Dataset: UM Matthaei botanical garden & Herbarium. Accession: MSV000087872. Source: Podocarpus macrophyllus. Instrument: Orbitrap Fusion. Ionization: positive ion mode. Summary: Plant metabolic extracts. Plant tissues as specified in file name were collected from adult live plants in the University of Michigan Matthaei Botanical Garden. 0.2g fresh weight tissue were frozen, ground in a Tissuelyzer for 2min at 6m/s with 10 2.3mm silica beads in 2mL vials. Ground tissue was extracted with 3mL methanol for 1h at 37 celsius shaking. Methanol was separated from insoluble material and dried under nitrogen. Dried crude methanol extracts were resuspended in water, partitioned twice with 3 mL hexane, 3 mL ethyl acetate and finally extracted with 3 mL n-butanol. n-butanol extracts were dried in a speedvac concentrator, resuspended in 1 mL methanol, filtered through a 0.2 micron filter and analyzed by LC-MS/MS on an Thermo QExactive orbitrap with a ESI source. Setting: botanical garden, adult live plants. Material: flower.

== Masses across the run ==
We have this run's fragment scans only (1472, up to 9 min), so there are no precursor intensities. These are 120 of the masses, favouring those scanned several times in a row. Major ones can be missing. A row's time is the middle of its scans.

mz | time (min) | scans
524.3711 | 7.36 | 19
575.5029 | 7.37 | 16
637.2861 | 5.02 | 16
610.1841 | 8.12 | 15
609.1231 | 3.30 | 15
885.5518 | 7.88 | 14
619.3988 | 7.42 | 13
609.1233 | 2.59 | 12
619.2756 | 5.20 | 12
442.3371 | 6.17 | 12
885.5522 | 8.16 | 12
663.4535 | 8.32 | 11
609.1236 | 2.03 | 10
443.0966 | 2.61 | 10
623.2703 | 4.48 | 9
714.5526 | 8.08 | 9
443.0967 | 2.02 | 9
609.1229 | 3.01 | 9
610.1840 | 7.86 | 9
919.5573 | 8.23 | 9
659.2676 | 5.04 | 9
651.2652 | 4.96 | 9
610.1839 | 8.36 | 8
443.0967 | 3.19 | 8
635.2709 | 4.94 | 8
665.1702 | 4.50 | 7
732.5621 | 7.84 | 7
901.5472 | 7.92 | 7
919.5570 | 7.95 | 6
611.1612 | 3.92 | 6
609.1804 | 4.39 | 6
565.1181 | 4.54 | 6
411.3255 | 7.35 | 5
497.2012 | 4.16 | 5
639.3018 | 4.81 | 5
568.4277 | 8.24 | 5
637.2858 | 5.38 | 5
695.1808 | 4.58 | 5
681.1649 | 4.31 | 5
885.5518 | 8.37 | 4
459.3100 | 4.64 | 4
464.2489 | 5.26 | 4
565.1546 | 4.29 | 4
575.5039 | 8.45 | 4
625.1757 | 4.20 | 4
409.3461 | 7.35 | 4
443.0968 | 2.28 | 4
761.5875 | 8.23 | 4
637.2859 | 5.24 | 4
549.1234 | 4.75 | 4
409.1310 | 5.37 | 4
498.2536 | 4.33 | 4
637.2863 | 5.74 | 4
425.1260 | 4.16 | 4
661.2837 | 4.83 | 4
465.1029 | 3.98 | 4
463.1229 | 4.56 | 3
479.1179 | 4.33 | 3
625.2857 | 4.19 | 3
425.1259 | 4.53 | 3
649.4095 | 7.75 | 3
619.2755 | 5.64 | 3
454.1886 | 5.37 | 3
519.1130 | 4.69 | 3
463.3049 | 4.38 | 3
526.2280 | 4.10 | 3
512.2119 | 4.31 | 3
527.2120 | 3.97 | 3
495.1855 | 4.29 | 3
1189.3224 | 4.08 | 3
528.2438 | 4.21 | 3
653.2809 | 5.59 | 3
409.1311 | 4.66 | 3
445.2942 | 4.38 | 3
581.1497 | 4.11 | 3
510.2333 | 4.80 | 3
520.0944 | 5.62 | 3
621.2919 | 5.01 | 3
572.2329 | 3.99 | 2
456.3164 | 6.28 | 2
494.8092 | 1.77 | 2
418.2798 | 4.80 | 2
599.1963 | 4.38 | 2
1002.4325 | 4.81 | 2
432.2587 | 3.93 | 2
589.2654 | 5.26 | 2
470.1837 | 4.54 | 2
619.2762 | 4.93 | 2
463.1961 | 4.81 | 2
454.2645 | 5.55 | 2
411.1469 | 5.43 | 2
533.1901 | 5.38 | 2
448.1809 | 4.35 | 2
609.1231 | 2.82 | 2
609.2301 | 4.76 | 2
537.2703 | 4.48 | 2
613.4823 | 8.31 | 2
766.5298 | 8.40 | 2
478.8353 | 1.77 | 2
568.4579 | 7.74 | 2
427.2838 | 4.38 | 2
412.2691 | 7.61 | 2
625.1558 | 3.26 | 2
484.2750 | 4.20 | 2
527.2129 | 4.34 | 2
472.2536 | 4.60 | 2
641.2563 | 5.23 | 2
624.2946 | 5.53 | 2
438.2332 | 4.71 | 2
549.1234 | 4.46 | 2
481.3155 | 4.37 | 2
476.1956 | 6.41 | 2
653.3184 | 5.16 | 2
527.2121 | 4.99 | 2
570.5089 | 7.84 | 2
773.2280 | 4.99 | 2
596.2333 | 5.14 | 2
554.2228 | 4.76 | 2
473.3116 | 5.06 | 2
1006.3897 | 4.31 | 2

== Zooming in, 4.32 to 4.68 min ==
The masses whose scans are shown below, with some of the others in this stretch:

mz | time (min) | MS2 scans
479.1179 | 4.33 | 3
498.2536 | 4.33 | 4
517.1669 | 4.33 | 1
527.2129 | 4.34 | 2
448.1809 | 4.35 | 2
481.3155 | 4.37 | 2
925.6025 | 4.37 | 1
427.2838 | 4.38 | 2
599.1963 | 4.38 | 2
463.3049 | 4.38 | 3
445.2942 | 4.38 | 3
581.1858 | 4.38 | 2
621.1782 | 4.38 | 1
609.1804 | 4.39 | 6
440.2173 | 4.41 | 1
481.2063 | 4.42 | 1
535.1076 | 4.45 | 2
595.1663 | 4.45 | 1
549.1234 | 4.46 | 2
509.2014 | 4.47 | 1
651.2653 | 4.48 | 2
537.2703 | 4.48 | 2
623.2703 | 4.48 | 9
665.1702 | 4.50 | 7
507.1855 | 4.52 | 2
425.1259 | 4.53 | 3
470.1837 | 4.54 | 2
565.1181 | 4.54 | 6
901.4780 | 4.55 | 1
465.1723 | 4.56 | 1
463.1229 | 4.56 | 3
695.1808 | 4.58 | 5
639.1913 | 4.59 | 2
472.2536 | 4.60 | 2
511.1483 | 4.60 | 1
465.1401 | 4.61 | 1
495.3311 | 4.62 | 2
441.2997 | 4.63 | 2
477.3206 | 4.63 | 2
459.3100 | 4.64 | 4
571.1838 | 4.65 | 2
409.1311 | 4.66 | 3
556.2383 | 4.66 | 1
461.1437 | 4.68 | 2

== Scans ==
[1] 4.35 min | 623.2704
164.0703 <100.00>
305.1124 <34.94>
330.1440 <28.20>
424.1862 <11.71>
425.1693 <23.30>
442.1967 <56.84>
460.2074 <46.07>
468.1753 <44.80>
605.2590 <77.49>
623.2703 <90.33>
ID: Ion C32H39N4O9+, likely [M+H]+ of C32H38N4O9; structure open. Estimated probability 0.75.
Annotated peaks:
164.0703 C9H10NO2+
305.1124 C15H17N2O5+
330.1440 C17H20N3O4+
424.1862 C23H26N3O5+ loss of C9H13NO4
425.1693 C23H25N2O6+ loss of C9H14N2O3
442.1967 C23H28N3O6+ loss of C9H11NO3
460.2074 C23H30N3O7+ loss of C9H9NO2
468.1753 C24H26N3O7+ loss of C8H13NO2
605.2590 C32H37N4O8+ loss of H2O
623.2703 C32H39N4O9+ precursor

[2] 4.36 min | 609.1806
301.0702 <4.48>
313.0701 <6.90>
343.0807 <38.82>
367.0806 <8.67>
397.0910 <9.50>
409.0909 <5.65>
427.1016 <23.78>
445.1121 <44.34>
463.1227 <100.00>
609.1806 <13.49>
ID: [M+H]+ of C28H32O15; a weak lead is COc1cc(-c2cc(=O)c3c(O)c(C4OC(CO)C(O)C(O)C4OC4OC(C)C(O)C(O)C4O)c(O)cc3o2)ccc1O or something close to it. Estimated probability 0.52.
Annotated peaks:
301.0702 C16H13O6+
313.0701 C17H13O6+
343.0807 C18H15O7+
367.0806 C20H15O7+
397.0910 C21H17O8+
427.1016 C22H19O9+ loss of C6H14O6
445.1121 C22H21O10+ loss of C6H12O5
463.1227 C22H23O11+ loss of C6H10O4
609.1806 C28H33O15+ precursor

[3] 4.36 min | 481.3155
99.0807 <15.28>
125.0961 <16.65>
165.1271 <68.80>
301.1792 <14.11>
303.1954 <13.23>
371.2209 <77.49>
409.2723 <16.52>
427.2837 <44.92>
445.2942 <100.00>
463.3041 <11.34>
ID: Neutral formula C27H44O7 ([M+H]+); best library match Ecdysterone, SMILES CC(C)(O)CCC(O)C(C)(O)C1CCC2(O)C3=CC(=O)C4CC(O)C(O)CC4(C)C3CCC12C. The isomer CC(C)(O)CCC(O)C(C)(O)C1CCC2(O)C3=C(CCC12C)C1(C)CC(O)C(O)CC1C(=O)C3 fits about as well. Class: Steroids and steroid derivatives.
Annotated peaks:
99.0807 C6H11O+
125.0961 C8H13O+
165.1271 C11H17O+
303.1954 C19H27O3+ loss of C8H18O4
427.2837 C27H39O4+ loss of 3 H2O
445.2942 C27H41O5+ loss of 2 H2O
463.3041 C27H43O6+ loss of H2O

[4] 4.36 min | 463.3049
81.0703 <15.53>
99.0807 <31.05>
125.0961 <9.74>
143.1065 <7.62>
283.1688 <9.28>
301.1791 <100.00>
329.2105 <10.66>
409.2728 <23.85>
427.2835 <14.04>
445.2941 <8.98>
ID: Appears at about the same time as scan 3, and together they fit one molecule, C27H44O7, as [M+H]+ there and [M+H-H2O]+ here. So this ion is probably C27H43O6+.
Annotated peaks:
81.0703 C6H9+
99.0807 C6H11O+
125.0961 C8H13O+
143.1065 C8H15O2+
301.1791 C19H25O3+ loss of C8H18O3
329.2105 C21H29O3+ loss of C6H14O3
409.2728 C27H37O3+ loss of 3 H2O
427.2835 C27H39O4+ loss of 2 H2O
445.2941 C27H41O5+ loss of H2O

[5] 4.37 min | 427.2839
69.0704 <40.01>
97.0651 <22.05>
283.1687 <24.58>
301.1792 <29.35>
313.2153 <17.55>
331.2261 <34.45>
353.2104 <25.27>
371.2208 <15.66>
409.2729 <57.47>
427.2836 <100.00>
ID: The ion is C27H39O4+. Estimated probability 0.99. Class: Steroids and steroid derivatives.
Annotated peaks:
69.0704 C5H9+
97.0651 C6H9O+
283.1687 C19H23O2+ loss of C8H16O2
301.1792 C19H25O3+ loss of C8H14O
313.2153 C21H29O2+ loss of C6H10O2
331.2261 C21H31O3+ loss of C6H8O
353.2104 C23H29O3+ loss of C4H10O
371.2208 C23H31O4+ loss of C4H8
409.2729 C27H37O3+ loss of H2O
427.2836 C27H39O4+ precursor

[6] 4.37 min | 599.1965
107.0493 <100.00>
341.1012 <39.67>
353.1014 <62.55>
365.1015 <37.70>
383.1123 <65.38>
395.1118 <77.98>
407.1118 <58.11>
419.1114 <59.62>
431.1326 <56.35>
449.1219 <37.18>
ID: Likely Phloretin + C-Hex, C-Hex, O=C(CCc1ccc(O)cc1)c1c(O)c(C2OC(CO)C(O)C(O)C2O)c(O)c(C2OC(CO)C(O)C(O)C2O)c1O (C27H34O15, [M+H]+). Estimated probability 0.75.
Annotated peaks:
107.0493 C7H7O+ hydroxybenzyl
341.1012 C19H17O6+
419.1114 C24H19O7+
431.1326 C22H23O9+ loss of C5H12O6
449.1219 C25H21O8+
Candidates for C27H34O15 [M+H]+, with the chance of each:
Phloretin + C-Hex, C-Hex, O=C(CCc1ccc(O)cc1)c1c(O)c(C2OC(CO)C(O)C(O)C2O)c(O)c(C2OC(CO)C(O)C(O)C2O)c1O: 0.75
O=C(CCc1cc(C2OC(CO)C(O)C(O)C2O)c(O)c(C2OC(CO)C(O)C(O)C2O)c1)c1c(O)cc(O)cc1O: 0.04
other: 0.21

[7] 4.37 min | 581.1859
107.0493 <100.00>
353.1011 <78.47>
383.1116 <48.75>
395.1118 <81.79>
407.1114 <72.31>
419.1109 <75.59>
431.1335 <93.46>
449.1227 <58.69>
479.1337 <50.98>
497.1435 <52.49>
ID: Appears at about the same time as scan 6, and together they fit one molecule, C27H34O15, as [M+H]+ there and [M+H-H2O]+ here. That would make the ion C27H33O14+.
Annotated peaks:
107.0493 C7H7O+
353.1011 C20H17O6+
383.1116 C21H19O7+ loss of C6H14O7
431.1335 C22H23O9+ loss of C5H10O5
449.1227 C25H21O8+
479.1337 C26H23O9+
497.1435 C26H25O10+

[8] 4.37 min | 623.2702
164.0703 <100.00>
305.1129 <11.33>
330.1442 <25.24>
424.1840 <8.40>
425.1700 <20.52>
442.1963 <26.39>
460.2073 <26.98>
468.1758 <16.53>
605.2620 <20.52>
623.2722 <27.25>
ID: Ion formula probably C32H39N4O9+. Estimated probability 0.51.
Annotated peaks:
164.0703 C9H10NO2+
305.1129 C15H17N2O5+
330.1442 C17H20N3O4+
425.1700 C23H25N2O6+ loss of C9H14N2O3
442.1963 C23H28N3O6+ loss of C9H11NO3
460.2073 C23H30N3O7+ loss of C9H9NO2
468.1758 C24H26N3O7+ loss of C8H13NO2
605.2620 C32H37N4O8+ loss of H2O
623.2722 C32H39N4O9+ precursor

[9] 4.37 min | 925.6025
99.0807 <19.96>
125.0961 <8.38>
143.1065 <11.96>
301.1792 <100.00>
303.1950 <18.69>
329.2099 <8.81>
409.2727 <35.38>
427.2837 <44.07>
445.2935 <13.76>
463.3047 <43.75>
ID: The ion is C54H85O12+. Estimated probability 0.98. Class: Steroids and steroid derivatives.
Annotated peaks:
99.0807 C6H11O+
125.0961 C8H13O+
143.1065 C8H15O2+
301.1792 C19H25O3+
303.1950 C19H27O3+
409.2727 C27H37O3+
427.2837 C27H39O4+
445.2935 C27H41O5+
463.3047 C27H43O6+
Candidates for C27H42O6 [2M+H]+, with the chance of each:
CC(C)(O)CCC(O)C(C)(O)C1CCC2C3=CC(=O)C4CC(O)C(O)CC4(C)C3=CCC21C: 0.19
shidasterone, CC1(C)CCC(C(C)(O)C2CCC3(O)C4=CC(=O)C5CC(O)C(O)CC5(C)C4CCC23C)O1: 0.09
CC(C)(O)CCC(O)C(C)(O)C1CCC2(O)C3=CC(=O)C4CC=C(O)CC4(C)C3CCC12C: 0.07
other: 0.65

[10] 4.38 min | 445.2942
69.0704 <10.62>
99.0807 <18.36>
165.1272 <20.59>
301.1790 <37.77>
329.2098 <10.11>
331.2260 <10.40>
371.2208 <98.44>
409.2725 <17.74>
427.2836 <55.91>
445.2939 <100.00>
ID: Comes out with scan 3, and together they fit one molecule, C27H44O7, as [M+H]+ there and [M+H-2H2O]+ here. That would make the ion C27H41O5+.
Annotated peaks:
69.0704 C5H9+
99.0807 C6H11O+
165.1272 C11H17O+
301.1790 C19H25O3+ loss of C8H16O2
331.2260 C21H31O3+ loss of C6H10O2
371.2208 C23H31O4+ loss of C4H10O
409.2725 C27H37O3+ loss of 2 H2O
427.2836 C27H39O4+ loss of H2O
445.2939 C27H41O5+ precursor

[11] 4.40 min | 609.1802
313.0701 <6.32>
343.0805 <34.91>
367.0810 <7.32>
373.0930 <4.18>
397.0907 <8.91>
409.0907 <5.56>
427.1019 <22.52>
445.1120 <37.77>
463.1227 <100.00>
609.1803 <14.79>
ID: [M+H]+ of C28H32O15; a weak lead is COc1cc(-c2cc(=O)c3c(O)c(C4OC(CO)C(O)C(O)C4OC4OC(C)C(O)C(O)C4O)c(O)cc3o2)ccc1O or something close to it. Estimated probability 0.52.
Annotated peaks:
313.0701 C17H13O6+
343.0805 C18H15O7+
367.0810 C20H15O7+
397.0907 C21H17O8+
427.1019 C22H19O9+ loss of C6H14O6
445.1120 C22H21O10+ loss of C6H12O5
463.1227 C22H23O11+ loss of C6H10O4
609.1803 C28H33O15+ precursor

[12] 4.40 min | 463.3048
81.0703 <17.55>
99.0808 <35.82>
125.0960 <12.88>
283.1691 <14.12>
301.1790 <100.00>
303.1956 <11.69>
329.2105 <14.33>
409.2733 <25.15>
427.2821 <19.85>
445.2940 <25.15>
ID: Comes out with scan 3, and the two masses fit one molecule, C27H44O7, as [M+H]+ there and [M+H-H2O]+ here. The ion is then C27H43O6+.
Annotated peaks:
81.0703 C6H9+
99.0808 C6H11O+
125.0960 C8H13O+
301.1790 C19H25O3+ loss of C8H18O3
303.1956 C19H27O3+ loss of C8H16O3
329.2105 C21H29O3+ loss of C6H14O3
409.2733 C27H37O3+ loss of 3 H2O
445.2940 C27H41O5+ loss of H2O

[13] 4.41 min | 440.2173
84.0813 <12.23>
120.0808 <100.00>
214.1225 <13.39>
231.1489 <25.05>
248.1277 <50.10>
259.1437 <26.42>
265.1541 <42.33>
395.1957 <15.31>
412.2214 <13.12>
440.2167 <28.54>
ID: The ion is C24H30N3O5+. Estimated probability 0.99.
Annotated peaks:
84.0813 C5H10N+
120.0808 C8H10N+
214.1225 C14H16NO+
231.1489 C14H19N2O+
248.1277 C14H18NO3+ loss of C10H12N2O2
259.1437 C15H19N2O2+ loss of C9H11NO3
265.1541 C14H21N2O3+ loss of C10H9NO2
395.1957 C23H27N2O4+ loss of CH3NO
440.2167 C24H30N3O5+ precursor

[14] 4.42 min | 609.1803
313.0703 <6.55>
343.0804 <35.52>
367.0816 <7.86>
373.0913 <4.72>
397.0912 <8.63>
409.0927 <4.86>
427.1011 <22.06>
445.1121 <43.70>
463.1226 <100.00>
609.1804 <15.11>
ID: [M+H]+ of C28H32O15; a weak lead is COc1cc(-c2cc(=O)c3c(O)c(C4OC(CO)C(O)C(O)C4OC4OC(C)C(O)C(O)C4O)c(O)cc3o2)ccc1O or something close to it. Estimated probability 0.52.
Annotated peaks:
313.0703 C17H13O6+
343.0804 C18H15O7+
367.0816 C20H15O7+
373.0913 C19H17O8+
397.0912 C21H17O8+
427.1011 C22H19O9+ loss of C6H14O6
445.1121 C22H21O10+ loss of C6H12O5
463.1226 C22H23O11+ loss of C6H10O4
609.1804 C28H33O15+ precursor

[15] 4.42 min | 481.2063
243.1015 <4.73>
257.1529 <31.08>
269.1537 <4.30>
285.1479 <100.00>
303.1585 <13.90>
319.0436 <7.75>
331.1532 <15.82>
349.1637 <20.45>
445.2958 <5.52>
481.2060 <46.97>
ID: Ion C24H33O10+, likely [M+H]+ of C24H32O10; structure open. Estimated probability 0.85.
Annotated peaks:
243.1015 C15H15O3+
257.1529 C17H21O2+
269.1537 C18H21O2+
285.1479 C18H21O3+ loss of C6H12O7
303.1585 C18H23O4+ loss of C6H10O6
331.1532 C19H23O5+ loss of C5H10O5
349.1637 C19H25O6+ loss of C5H8O4
481.2060 C24H33O10+ precursor
Candidates for C24H32O10 [M+H]+, with the chance of each:
CC(C)c1oc(=O)cc2c1C(OC1OCC(O)C(O)C1O)C1OC(=O)C3(C)CCC(O)C2(C)C13 (in silico): 0.11
other: 0.89

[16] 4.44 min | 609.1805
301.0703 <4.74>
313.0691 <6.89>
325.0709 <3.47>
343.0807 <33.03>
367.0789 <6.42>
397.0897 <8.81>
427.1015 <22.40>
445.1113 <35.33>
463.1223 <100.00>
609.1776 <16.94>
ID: [M+H]+ of C28H32O15; a weak lead is COc1cc(-c2cc(=O)c3c(O)c(C4OC(CO)C(O)C(O)C4OC4OC(C)C(O)C(O)C4O)c(O)cc3o2)ccc1O or something close to it. Estimated probability 0.52.
Annotated peaks:
301.0703 C16H13O6+
343.0807 C18H15O7+
427.1015 C22H19O9+ loss of C6H14O6
463.1223 C22H23O11+ loss of C6H10O4
609.1776 C28H33O15+ precursor

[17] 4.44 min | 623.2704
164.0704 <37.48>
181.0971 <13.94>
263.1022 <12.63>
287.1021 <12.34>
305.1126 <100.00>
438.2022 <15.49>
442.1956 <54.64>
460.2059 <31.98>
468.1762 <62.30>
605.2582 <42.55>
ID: Ion C32H39N4O9+, likely [M+H]+ of C32H38N4O9; structure open. Estimated probability 0.75.
Annotated peaks:
164.0704 C9H10NO2+
181.0971 C9H13N2O2+
263.1022 C13H15N2O4+
287.1021 C15H15N2O4+
305.1126 C15H17N2O5+
438.2022 C24H28N3O5+ loss of C8H11NO4
442.1956 C20H30N2O9+•
468.1762 C24H26N3O7+ loss of C8H13NO2

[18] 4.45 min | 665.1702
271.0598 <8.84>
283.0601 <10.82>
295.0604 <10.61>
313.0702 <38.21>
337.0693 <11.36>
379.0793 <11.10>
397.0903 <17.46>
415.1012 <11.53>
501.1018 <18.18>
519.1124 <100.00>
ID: Ion C30H33O17+, likely [M+H]+ of C30H32O17; structure open. Estimated probability 0.98.
Annotated peaks:
271.0598 C15H11O5+
283.0601 C16H11O5+
295.0604 C17H11O5+
313.0702 C17H13O6+
415.1012 C21H19O9+
501.1018 C24H21O12+ loss of C6H12O5
519.1124 C24H23O13+ loss of C6H10O4
Candidates for C30H32O17 [M+H]+, with the chance of each:
CC1OC(OC2C(c3c(O)cc(O)c4c(=O)cc(-c5ccc(O)cc5)oc34)OC(COC(=O)CC(=O)O)C(O)C2O)C(O)C(O)C1O (in silico): 0.19
other: 0.81

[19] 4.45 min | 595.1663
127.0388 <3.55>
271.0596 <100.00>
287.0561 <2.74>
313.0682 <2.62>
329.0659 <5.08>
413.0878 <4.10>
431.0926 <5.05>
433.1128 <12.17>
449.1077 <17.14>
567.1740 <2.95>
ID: The ion is C27H31O15+. Estimated probability 1.00.
Annotated peaks:
271.0596 C15H11O5+
329.0659 C17H13O7+
413.0878 C21H17O9+ loss of C6H14O6
433.1128 C21H21O10+ loss of C6H10O5
449.1077 C21H21O11+ loss of C6H10O4

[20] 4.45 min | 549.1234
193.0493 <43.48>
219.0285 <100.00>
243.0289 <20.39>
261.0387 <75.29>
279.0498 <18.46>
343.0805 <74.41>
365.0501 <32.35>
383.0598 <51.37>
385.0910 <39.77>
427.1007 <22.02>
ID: Ion C25H25O14+, likely [M+H]+ of C25H24O14; structure open. Estimated probability 0.81.
Annotated peaks:
193.0493 C10H9O4+
219.0285 C11H7O5+
243.0289 C13H7O5+
261.0387 C13H9O6+
279.0498 C13H11O7+
343.0805 C18H15O7+
365.0501 C16H13O10+ loss of C9H12O4
383.0598 C16H15O11+ loss of C9H10O3
385.0910 C20H17O8+ loss of C5H8O6

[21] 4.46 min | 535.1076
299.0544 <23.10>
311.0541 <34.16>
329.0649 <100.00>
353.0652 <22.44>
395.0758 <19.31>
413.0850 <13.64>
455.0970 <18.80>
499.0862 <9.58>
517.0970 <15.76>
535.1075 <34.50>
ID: [M+H]+ of C24H22O14; a weak lead is O=C(O)CC(=O)OC1C(c2c(O)cc(O)c3c(=O)cc(-c4ccc(O)c(O)c4)oc23)OC(CO)C(O)C1O or something close to it. Estimated probability 0.51. Class: Flavonoids.
Annotated peaks:
299.0544 C16H11O6+
311.0541 C17H11O6+
329.0649 C17H13O7+
353.0652 C19H13O7+ loss of C5H10O7
395.0758 C21H15O8+ loss of C3H8O6
455.0970 C23H19O10+ loss of CH4O4
499.0862 C24H19O12+ loss of 2 H2O
517.0970 C24H21O13+ loss of H2O
535.1075 C24H23O14+ precursor
Candidates for C24H22O14 [M+H]+, with the chance of each:
O=C(O)CC(=O)OC1C(c2c(O)cc(O)c3c(=O)cc(-c4ccc(O)c(O)c4)oc23)OC(CO)C(O)C1O: 0.35
O=C(O)CC(=O)OCC1OC(c2c(O)cc3oc(-c4ccc(O)c(O)c4)cc(=O)c3c2O)C(O)C(O)C1O: 0.10
O=C(O)CC(=O)OC1C(c2c(O)cc3oc(-c4ccc(O)c(O)c4)cc(=O)c3c2O)OC(CO)C(O)C1O (in silico): 0.03
other: 0.52

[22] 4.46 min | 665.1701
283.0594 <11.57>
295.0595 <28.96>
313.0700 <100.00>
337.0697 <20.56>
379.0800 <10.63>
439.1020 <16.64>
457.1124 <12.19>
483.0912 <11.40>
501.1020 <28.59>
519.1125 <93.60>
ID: Ion C30H33O17+, likely [M+H]+ of C30H32O17; structure open. Estimated probability 1.00.
Annotated peaks:
283.0594 C16H11O5+
295.0595 C17H11O5+
313.0700 C17H13O6+
337.0697 C19H13O6+
379.0800 C21H15O7+
439.1020 C23H19O9+
457.1124 C23H21O10+
483.0912 C24H19O11+ loss of C6H14O6
501.1020 C24H21O12+ loss of C6H12O5
519.1125 C24H23O13+ loss of C6H10O4
Candidates for C30H32O17 [M+H]+, with the chance of each:
CC1OC(OC2C(c3c(O)cc(O)c4c(=O)cc(-c5ccc(O)cc5)oc34)OC(COC(=O)CC(=O)O)C(O)C2O)C(O)C(O)C1O (in silico): 0.19
other: 0.81

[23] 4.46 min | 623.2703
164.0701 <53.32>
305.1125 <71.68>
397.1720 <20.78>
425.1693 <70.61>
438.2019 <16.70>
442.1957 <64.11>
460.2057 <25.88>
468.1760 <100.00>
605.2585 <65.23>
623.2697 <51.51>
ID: Ion C32H39N4O9+, likely [M+H]+ of C32H38N4O9; structure open. Estimated probability 0.75.
Annotated peaks:
164.0701 C9H10NO2+
305.1125 C15H17N2O5+
397.1720 C17H25N4O7+
425.1693 C23H25N2O6+ loss of C9H14N2O3
438.2019 C24H28N3O5+ loss of C8H11NO4
442.1957 C20H30N2O9+•
468.1760 C24H26N3O7+ loss of C8H13NO2
605.2585 C32H37N4O8+ loss of H2O
623.2697 C32H39N4O9+ precursor

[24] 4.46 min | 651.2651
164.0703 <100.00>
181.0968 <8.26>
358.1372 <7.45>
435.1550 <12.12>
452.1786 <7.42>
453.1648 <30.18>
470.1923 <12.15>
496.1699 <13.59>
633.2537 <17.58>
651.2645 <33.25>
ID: Ion C33H39N4O10+, likely [M+H]+ of C33H38N4O10; structure open. Estimated probability 0.74.
Annotated peaks:
164.0703 C9H10NO2+
181.0968 C9H13N2O2+
435.1550 C24H23N2O6+
453.1648 C24H25N2O7+ loss of C9H14N2O3
470.1923 C24H28N3O7+ loss of C9H11NO3
496.1699 C25H26N3O8+ loss of C8H13NO2
633.2537 C33H37N4O9+ loss of H2O
651.2645 C33H39N4O10+ precursor

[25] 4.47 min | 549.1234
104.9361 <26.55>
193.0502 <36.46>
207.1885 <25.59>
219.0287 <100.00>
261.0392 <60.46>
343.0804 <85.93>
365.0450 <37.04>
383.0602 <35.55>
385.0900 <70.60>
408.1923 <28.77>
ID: Ion C25H25O14+, likely [M+H]+ of C25H24O14; structure open. Estimated probability 0.83.
Annotated peaks:
193.0502 C10H9O4+
219.0287 C11H7O5+
261.0392 C13H9O6+
343.0804 C18H15O7+
383.0602 C16H15O11+ loss of C9H10O3

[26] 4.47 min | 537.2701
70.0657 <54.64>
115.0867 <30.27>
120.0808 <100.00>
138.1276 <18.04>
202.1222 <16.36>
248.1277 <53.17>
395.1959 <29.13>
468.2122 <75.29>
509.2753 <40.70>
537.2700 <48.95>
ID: Ion C29H37N4O6+, likely [M+H]+ of C29H36N4O6; structure open. Estimated probability 0.98. Class: Carboxylic acids and derivatives.
Annotated peaks:
70.0657 C4H8N+
115.0867 C5H11N2O+
120.0808 C8H10N+
138.1276 C9H16N+
202.1222 C13H16NO+
248.1277 C14H18NO3+
395.1959 C23H27N2O4+ loss of C6H10N2O2
468.2122 C25H30N3O6+ loss of C4H7N
509.2753 C28H37N4O5+ loss of CO
537.2700 C29H37N4O6+ precursor

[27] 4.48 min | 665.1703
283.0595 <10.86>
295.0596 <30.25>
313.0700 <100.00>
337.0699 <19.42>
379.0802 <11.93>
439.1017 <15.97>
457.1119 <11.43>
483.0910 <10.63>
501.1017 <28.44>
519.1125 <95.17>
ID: Ion C30H33O17+, likely [M+H]+ of C30H32O17; structure open. Estimated probability 1.00.
Annotated peaks:
283.0595 C16H11O5+
295.0596 C17H11O5+
313.0700 C17H13O6+
337.0699 C19H13O6+
379.0802 C21H15O7+
439.1017 C23H19O9+
457.1119 C23H21O10+
483.0910 C24H19O11+ loss of C6H14O6
501.1017 C24H21O12+ loss of C6H12O5
519.1125 C24H23O13+ loss of C6H10O4
Candidates for C30H32O17 [M+H]+, with the chance of each:
CC1OC(OC2C(c3c(O)cc(O)c4c(=O)cc(-c5ccc(O)cc5)oc34)OC(COC(=O)CC(=O)O)C(O)C2O)C(O)C(O)C1O (in silico): 0.19
other: 0.81

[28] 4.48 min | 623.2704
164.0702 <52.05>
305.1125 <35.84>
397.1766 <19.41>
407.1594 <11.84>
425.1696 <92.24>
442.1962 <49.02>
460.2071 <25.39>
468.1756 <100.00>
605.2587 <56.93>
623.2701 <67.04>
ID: Ion C32H39N4O9+, likely [M+H]+ of C32H38N4O9; structure open. Estimated probability 0.75.
Annotated peaks:
164.0702 C9H10NO2+
305.1125 C15H17N2O5+
397.1766 C22H25N2O5+
407.1594 C23H23N2O5+
425.1696 C23H25N2O6+ loss of C9H14N2O3
442.1962 C23H28N3O6+ loss of C9H11NO3
460.2071 C23H30N3O7+ loss of C9H9NO2
468.1756 C24H26N3O7+ loss of C8H13NO2
605.2587 C32H37N4O8+ loss of H2O
623.2701 C32H39N4O9+ precursor

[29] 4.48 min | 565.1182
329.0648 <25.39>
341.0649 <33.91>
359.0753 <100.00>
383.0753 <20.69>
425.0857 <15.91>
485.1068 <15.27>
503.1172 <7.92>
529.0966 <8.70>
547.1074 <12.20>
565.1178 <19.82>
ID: Ion C25H25O15+, likely [M+H]+ of C25H24O15; structure open. Estimated probability 0.99.
Annotated peaks:
329.0648 C17H13O7+
341.0649 C18H13O7+
359.0753 C18H15O8+
383.0753 C20H15O8+ loss of C5H10O7
425.0857 C22H17O9+ loss of C3H8O6
485.1068 C24H21O11+ loss of CH4O4
503.1172 C24H23O12+ loss of CH2O3
529.0966 C25H21O13+ loss of 2 H2O
547.1074 C25H23O14+ loss of H2O
565.1178 C25H25O15+ precursor

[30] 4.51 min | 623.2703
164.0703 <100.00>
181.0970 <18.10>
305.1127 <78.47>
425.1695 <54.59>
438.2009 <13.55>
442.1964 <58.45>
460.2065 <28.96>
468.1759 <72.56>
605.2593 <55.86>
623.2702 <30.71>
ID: Ion C32H39N4O9+, likely [M+H]+ of C32H38N4O9; structure open. Estimated probability 0.75.
Annotated peaks:
164.0703 C9H10NO2+
181.0970 C9H13N2O2+
305.1127 C15H17N2O5+
425.1695 C23H25N2O6+ loss of C9H14N2O3
438.2009 C24H28N3O5+ loss of C8H11NO4
442.1964 C23H28N3O6+ loss of C9H11NO3
460.2065 C23H30N3O7+ loss of C9H9NO2
468.1759 C24H26N3O7+ loss of C8H13NO2
605.2593 C32H37N4O8+ loss of H2O
623.2702 C32H39N4O9+ precursor

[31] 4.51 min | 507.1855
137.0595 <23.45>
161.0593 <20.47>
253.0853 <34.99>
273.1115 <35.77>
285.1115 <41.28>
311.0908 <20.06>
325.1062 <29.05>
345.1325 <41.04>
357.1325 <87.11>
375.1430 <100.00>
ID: The ion is C25H31O11+. Estimated probability 0.99.
Annotated peaks:
137.0595 C8H9O2+
161.0593 C10H9O2+
253.0853 C16H13O3+
273.1115 C16H17O4+
285.1115 C17H17O4+
311.0908 C18H15O5+ loss of C7H16O6
325.1062 C19H17O5+ loss of C6H14O6
345.1325 C19H21O6+ loss of C6H10O5
357.1325 C20H21O6+ loss of C5H10O5
375.1430 C20H23O7+ loss of C5H8O4

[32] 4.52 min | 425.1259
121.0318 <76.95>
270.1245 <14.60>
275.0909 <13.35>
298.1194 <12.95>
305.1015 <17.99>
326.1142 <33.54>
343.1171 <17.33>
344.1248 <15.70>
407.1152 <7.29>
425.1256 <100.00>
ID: The ion is C20H25O8S+. Estimated probability 0.93. Class: Naphthopyrans.
Annotated peaks:
121.0318 C4H9O2S+
270.1245 C17H18O3+•
275.0909 C15H15O5+ loss of C5H10O3S
298.1194 C18H18O4+•
305.1015 C16H17O6+ loss of C4H8O2S
326.1142 C19H18O5+•
343.1171 C19H19O6+
344.1248 C19H20O6+•
407.1152 C20H23O7S+ loss of H2O
425.1256 C20H25O8S+ precursor

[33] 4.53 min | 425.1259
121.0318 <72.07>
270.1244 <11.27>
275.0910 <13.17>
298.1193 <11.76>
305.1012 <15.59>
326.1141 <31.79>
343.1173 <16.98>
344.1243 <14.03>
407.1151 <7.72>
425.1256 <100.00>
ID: [M+H]+ of C20H24O8S; a weak lead is C[S+]([O-])CC(C)(O)C1OC(=O)C=C2C3(C)C4OC4CC4(C)C(=O)OC(C43)C3OC231 or something close to it. Estimated probability 0.52. Class: Naphthopyrans.
Annotated peaks:
121.0318 C4H9O2S+
270.1244 C17H18O3+•
275.0910 C15H15O5+ loss of C5H10O3S
298.1193 C18H18O4+•
305.1012 C16H17O6+ loss of C4H8O2S
326.1141 C19H18O5+•
343.1173 C19H19O6+
344.1243 C19H20O6+•
407.1151 C20H23O7S+ loss of H2O
425.1256 C20H25O8S+ precursor

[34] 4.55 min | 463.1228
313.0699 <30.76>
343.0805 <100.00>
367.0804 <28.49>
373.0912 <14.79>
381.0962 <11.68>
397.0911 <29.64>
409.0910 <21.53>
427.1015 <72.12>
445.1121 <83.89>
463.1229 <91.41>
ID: The ion is C22H23O11+. Estimated probability 1.00. Class: Flavonoids.
Annotated peaks:
313.0699 C17H13O6+ loss of C5H10O5
343.0805 C18H15O7+ loss of C4H8O4
367.0804 C20H15O7+
373.0912 C19H17O8+ loss of C3H6O3
381.0962 C21H17O7+
397.0911 C21H17O8+
409.0910 C22H17O8+ loss of 3 H2O
427.1015 C22H19O9+ loss of 2 H2O
445.1121 C22H21O10+ loss of H2O
463.1229 C22H23O11+ precursor

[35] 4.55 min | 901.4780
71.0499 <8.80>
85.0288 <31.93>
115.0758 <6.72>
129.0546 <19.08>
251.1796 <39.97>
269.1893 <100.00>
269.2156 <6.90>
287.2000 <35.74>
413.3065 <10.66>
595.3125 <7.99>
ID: Ion C45H73O18+, likely [M+H]+ of C45H72O18; structure open. Estimated probability 0.93. Class: Steroids and steroid derivatives.
Annotated peaks:
71.0499 C4H7O+
85.0288 C4H5O2+
115.0758 C6H11O2+
129.0546 C6H9O3+
251.1796 C19H23+
269.1893 C19H25O+
287.2000 C19H27O2+
595.3125 C31H47O11+
Candidates for C45H72O18 [M+H]+, with the chance of each:
CC(CCC1(O)OC2CC3C4=CC=C5CC(OC6OC(CO)C(O)C(O)C6OC6OC(C)C(O)C(O)C6O)CCC5(C)C4CCC3(C)C2C1C)COC1OC(CO)C(O)C(O)C1O: 0.06
CC1CCC2(OC1)OC1CC3C4CC=C5CC(OC6OC(CO)C(O)C(OC7OC(CO)C(O)C(O)C7O)C6OC6OC(C)C(O)C(O)C6O)CC(O)C5(C)C4CCC3(C)C1C2C: 0.06
other: 0.88

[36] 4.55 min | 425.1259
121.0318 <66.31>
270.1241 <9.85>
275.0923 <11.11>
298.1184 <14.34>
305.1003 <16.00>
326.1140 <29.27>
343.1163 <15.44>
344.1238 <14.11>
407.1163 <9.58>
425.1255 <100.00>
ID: [M+H]+ of C20H24O8S; a weak lead is C[S+]([O-])CC(C)(O)C1OC(=O)C=C2C3(C)C4OC4CC4(C)C(=O)OC(C43)C3OC231 or something close to it. Estimated probability 0.52. Class: Naphthopyrans.
Annotated peaks:
121.0318 C4H9O2S+
270.1241 C17H18O3+•
326.1140 C19H18O5+•
407.1163 C20H23O7S+ loss of H2O
425.1255 C20H25O8S+ precursor

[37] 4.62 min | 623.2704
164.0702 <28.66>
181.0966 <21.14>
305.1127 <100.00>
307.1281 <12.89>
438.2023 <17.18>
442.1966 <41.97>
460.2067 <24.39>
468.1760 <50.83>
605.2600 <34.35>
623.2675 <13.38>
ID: Ion C32H39N4O9+, likely [M+H]+ of C32H38N4O9; structure open. Estimated probability 0.75.
Annotated peaks:
164.0702 C9H10NO2+
181.0966 C9H13N2O2+
305.1127 C15H17N2O5+
307.1281 C15H19N2O5+
438.2023 C24H28N3O5+ loss of C8H11NO4
442.1966 C23H28N3O6+ loss of C9H11NO3
460.2067 C23H30N3O7+ loss of C9H9NO2
468.1760 C24H26N3O7+ loss of C8H13NO2
605.2600 C32H37N4O8+ loss of H2O
623.2675 C32H39N4O9+ precursor

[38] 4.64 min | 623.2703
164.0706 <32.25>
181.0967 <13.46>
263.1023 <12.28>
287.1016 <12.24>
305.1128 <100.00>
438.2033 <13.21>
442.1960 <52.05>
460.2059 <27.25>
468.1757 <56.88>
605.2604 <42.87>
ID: Ion C32H39N4O9+, likely [M+H]+ of C32H38N4O9; structure open. Estimated probability 0.75.
Annotated peaks:
164.0706 C9H10NO2+
181.0967 C9H13N2O2+
263.1023 C13H15N2O4+
287.1016 C15H15N2O4+
305.1128 C15H17N2O5+
442.1960 C23H28N3O6+ loss of C9H11NO3
468.1757 C24H26N3O7+ loss of C8H13NO2
605.2604 C32H37N4O8+ loss of H2O

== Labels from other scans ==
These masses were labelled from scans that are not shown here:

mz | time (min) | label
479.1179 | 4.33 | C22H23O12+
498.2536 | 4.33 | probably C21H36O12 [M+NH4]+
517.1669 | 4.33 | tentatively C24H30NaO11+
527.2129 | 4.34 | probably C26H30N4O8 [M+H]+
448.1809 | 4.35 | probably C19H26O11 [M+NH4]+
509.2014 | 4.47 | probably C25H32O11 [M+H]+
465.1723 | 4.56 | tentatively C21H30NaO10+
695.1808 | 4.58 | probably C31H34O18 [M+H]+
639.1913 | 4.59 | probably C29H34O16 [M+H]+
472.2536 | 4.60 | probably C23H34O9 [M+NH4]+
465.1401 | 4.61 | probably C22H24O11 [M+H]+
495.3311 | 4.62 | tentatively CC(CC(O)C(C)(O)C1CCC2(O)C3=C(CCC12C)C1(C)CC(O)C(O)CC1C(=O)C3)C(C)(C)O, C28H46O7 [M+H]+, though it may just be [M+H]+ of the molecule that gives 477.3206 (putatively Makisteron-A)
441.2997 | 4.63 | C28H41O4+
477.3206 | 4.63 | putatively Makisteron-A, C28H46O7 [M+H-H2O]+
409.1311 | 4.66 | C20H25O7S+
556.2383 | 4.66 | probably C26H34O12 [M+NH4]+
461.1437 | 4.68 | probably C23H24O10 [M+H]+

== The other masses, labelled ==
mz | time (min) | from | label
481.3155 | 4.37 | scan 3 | putatively Ecdysterone or an isomer, C27H44O7 [M+H]+
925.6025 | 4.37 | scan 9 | C54H85O12+
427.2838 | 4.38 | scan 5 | C27H39O4+
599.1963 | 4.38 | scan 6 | likely Phloretin + C-Hex, C-Hex, C27H34O15 [M+H]+
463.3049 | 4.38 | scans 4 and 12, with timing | probably [M+H-H2O]+ of the molecule that gives 481.3155 (putatively Ecdysterone or an isomer)
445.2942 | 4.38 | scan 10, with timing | probably [M+H-2H2O]+ of the molecule that gives 481.3155 (putatively Ecdysterone or an isomer)
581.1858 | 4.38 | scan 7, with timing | probably [M+H-H2O]+ of the molecule that gives 599.1963 (likely Phloretin + C-Hex, C-Hex)
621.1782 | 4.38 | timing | probably [M+Na]+ of the molecule that gives 599.1963 (likely Phloretin + C-Hex, C-Hex)
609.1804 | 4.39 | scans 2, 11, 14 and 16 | tentatively COc1cc(-c2cc(=O)c3c(O)c(C4OC(CO)C(O)C(O)C4OC4OC(C)C(O)C(O)C4O)c(O)cc3o2)ccc1O or an isomer, C28H32O15 [M+H]+
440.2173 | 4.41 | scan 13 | C24H30N3O5+
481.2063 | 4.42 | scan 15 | probably C24H32O10 [M+H]+
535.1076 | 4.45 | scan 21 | tentatively O=C(O)CC(=O)OC1C(c2c(O)cc(O)c3c(=O)cc(-c4ccc(O)c(O)c4)oc23)OC(CO)C(O)C1O or an isomer, C24H22O14 [M+H]+
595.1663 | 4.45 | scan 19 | C27H31O15+
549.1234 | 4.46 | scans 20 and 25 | probably C25H24O14 [M+H]+
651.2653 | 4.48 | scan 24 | probably C33H38N4O10 [M+H]+
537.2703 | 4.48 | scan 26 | probably C29H36N4O6 [M+H]+
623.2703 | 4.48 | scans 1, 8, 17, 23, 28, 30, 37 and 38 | probably C32H38N4O9 [M+H]+
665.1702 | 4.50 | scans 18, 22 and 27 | probably C30H32O17 [M+H]+
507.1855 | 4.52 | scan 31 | C25H31O11+
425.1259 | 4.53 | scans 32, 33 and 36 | tentatively C[S+]([O-])CC(C)(O)C1OC(=O)C=C2C3(C)C4OC4CC4(C)C(=O)OC(C43)C3OC231 or an isomer, C20H24O8S [M+H]+
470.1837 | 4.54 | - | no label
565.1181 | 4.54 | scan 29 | probably C25H24O15 [M+H]+
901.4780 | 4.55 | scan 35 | probably C45H72O18 [M+H]+
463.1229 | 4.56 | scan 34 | C22H23O11+
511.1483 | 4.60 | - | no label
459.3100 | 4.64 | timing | probably [M+H-2H2O]+ of the molecule that gives 477.3206 (putatively Makisteron-A)
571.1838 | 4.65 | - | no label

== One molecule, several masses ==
- At 4.37 min, 3 masses probably come from one molecule, putatively Ecdysterone or an isomer (C27H44O7): 481.3155 [M+H]+, 463.3049 [M+H-H2O]+ and 445.2942 [M+H-2H2O]+.
- At 4.38 min, 3 masses probably come from one molecule, likely Phloretin + C-Hex, C-Hex (C27H34O15): 599.1963 [M+H]+, 621.1782 [M+Na]+ and 581.1858 [M+H-H2O]+.
- At 4.63 min, 2 masses probably come from one molecule, putatively Makisteron-A (C28H46O7): 477.3206 [M+H-H2O]+ and 459.3100 [M+H-2H2O]+.